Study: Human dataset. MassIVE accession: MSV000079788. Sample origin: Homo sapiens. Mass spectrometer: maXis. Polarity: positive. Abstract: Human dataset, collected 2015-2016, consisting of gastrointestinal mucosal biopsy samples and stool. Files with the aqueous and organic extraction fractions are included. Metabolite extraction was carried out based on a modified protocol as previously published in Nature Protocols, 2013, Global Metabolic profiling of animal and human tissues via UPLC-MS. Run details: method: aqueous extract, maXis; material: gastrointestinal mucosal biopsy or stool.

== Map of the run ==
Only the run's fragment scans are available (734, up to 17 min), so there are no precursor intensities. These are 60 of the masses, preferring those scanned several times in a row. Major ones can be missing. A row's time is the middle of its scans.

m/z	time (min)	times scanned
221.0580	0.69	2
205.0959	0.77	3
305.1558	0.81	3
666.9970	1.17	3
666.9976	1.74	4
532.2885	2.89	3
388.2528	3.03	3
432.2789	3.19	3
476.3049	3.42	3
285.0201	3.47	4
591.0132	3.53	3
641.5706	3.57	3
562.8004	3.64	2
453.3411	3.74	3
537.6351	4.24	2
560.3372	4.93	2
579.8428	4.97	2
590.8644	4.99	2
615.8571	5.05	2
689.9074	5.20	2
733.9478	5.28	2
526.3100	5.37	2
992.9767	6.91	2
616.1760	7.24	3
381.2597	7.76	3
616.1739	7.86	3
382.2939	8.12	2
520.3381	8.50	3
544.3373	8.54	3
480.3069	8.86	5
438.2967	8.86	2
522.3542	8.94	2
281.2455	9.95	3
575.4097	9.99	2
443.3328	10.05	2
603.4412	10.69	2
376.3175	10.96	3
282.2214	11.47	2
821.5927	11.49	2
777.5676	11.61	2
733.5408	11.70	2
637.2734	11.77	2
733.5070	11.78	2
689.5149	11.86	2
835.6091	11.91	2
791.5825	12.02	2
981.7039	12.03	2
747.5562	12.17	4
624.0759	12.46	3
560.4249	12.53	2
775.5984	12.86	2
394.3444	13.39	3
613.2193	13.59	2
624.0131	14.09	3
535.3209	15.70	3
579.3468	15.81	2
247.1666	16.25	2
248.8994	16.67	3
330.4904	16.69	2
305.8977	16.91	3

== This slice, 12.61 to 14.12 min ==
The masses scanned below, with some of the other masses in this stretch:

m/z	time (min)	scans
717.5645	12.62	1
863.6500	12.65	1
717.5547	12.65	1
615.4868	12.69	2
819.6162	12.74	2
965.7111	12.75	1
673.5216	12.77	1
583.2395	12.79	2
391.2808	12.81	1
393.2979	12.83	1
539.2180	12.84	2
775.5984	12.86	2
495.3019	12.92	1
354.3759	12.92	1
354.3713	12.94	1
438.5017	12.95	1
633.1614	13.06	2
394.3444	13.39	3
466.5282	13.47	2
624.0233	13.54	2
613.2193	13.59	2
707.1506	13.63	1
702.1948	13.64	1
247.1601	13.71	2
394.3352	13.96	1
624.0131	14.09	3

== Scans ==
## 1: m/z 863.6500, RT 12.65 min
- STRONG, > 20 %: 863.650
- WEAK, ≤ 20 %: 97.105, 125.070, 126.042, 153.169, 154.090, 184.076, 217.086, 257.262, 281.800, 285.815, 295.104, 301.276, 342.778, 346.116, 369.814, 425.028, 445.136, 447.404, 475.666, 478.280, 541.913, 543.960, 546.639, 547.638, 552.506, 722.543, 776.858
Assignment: Best ion formula, uncertain: C46H92N2O10P+. Another ion of the same compound would help confirm this.

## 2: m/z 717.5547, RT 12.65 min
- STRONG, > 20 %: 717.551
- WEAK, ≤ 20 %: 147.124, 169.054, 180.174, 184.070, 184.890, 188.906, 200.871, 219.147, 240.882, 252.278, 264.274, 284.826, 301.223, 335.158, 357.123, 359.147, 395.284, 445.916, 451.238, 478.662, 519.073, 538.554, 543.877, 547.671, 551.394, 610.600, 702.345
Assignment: Best ion formula, uncertain: C40H79NO7P+. What was isolated is the M+1 isotope of that ion.

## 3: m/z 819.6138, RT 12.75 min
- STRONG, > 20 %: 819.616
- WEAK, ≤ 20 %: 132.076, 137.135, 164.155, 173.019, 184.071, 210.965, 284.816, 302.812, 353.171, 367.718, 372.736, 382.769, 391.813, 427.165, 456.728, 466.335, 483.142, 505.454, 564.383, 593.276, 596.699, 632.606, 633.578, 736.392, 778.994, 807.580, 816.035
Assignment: Best ion formula, uncertain: C44H88N2O9P+. This scan alone may not settle the call.

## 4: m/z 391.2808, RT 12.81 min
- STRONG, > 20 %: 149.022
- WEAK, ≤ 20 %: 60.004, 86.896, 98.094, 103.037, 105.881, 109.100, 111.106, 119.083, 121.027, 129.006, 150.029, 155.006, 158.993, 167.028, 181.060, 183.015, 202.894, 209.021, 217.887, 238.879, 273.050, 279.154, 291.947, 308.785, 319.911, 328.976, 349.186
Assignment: [M+H]+ of C24H38O4; a weak lead is Dioctyl Phthalate, CCCCCCCCOC(=O)c1ccccc1C(=O)OCCCCCCCC or something close to it. This scan alone may not settle the call.
Annotated peaks: 109.100 C8H13+; 121.027 C7H5O2+; 149.022 C8H5O3+

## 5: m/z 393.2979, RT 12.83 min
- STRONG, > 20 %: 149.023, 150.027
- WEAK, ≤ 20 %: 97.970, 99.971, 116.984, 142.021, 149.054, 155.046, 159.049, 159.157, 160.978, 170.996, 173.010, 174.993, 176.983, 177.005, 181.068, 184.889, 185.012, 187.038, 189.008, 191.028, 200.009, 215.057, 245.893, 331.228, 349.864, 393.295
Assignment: Best ion formula, uncertain: C22H42NaO4+. This scan alone may not settle the call.

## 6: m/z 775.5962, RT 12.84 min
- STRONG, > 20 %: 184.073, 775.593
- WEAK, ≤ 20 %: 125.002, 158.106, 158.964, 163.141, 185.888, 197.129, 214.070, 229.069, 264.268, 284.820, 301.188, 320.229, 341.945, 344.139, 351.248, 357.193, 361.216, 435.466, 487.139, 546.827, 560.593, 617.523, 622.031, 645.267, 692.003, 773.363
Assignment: Best ion formula, uncertain: C42H84N2O8P+.

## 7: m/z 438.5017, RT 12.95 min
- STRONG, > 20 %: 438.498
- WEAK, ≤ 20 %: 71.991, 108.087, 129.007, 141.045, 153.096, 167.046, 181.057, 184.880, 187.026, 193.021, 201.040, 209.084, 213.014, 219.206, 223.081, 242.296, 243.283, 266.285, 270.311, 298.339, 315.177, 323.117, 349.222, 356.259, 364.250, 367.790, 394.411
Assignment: Best ion formula, uncertain: C30H64N+. This scan alone may not settle the call.

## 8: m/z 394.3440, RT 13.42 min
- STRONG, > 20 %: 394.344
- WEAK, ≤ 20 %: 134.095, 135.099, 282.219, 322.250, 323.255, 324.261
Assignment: [M+H]+ of C28H43N; best candidate, uncertain: DODPA, CC(C)(C)CC(C)(C)c1ccc(Nc2ccc(C(C)(C)CC(C)(C)C)cc2)cc1. Likely class: Benzene and substituted derivatives.
Possible structures for C28H43N [M+H]+ (probability): DODPA, CC(C)(C)CC(C)(C)c1ccc(Nc2ccc(C(C)(C)CC(C)(C)C)cc2)cc1, p=57%; CCCCCC(C)(C)c1ccc(Nc2ccc(C(C)(C)CCCCC)cc2)cc1, p=12%; CCC(C)(C)C(C)(C)c1ccc(Nc2ccc(C(C)(C)C(C)(C)CC)cc2)cc1, p=4%; something else, p=27%
Annotated peaks: 134.095 C9H12N+; 282.219 C20H28N+ (C8H16 lost); 322.250 C23H32N+ (C5H12 lost); 394.344 C28H44N+ precursor

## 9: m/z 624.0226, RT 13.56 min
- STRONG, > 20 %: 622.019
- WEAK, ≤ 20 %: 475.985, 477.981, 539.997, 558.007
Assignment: Likely inorganic or metal-containing ion. This scan alone may not settle the call.

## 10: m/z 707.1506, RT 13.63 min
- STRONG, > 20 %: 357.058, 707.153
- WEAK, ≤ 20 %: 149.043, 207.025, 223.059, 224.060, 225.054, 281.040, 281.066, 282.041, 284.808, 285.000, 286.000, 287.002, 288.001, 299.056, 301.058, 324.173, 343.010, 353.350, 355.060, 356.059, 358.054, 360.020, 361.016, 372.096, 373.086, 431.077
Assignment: Candidate ion formulas, none certain: C40H28NaO11+ 0.10.

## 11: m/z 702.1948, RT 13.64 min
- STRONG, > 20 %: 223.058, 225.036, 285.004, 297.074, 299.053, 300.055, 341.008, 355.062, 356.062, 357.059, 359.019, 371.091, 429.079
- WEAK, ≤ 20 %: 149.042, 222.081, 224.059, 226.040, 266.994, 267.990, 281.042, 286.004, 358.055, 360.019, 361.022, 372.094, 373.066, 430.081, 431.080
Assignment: Likely siloxane background ion. This scan alone may not settle the call.

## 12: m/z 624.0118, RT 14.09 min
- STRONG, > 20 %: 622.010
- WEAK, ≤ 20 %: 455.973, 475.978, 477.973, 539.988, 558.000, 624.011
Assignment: Likely inorganic or metal-containing ion.

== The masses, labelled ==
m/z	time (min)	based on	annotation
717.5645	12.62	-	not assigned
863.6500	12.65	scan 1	tentatively C46H92N2O10P+
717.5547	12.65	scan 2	perhaps an isotope peak of C40H79NO7P+
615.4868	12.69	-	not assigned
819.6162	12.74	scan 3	tentatively C44H88N2O9P+
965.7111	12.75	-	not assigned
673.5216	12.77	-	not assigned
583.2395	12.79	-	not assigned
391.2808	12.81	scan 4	tentatively Dioctyl Phthalate or an isomer, C24H38O4 [M+H]+, usually a lab contaminant
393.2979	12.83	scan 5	tentatively C22H42NaO4+
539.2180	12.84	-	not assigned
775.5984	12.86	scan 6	tentatively C42H84N2O8P+
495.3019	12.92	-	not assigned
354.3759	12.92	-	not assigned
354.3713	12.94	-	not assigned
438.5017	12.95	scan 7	tentatively C30H64N+
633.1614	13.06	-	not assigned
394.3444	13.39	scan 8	tentatively DODPA, C28H43N [M+H]+, usually a lab contaminant
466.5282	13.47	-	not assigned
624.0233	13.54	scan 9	probably an inorganic or metal-containing ion
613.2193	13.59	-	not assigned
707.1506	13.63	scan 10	not assigned
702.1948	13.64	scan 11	probably a siloxane background ion
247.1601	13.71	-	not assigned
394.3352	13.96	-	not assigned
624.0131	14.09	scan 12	probably an inorganic or metal-containing ion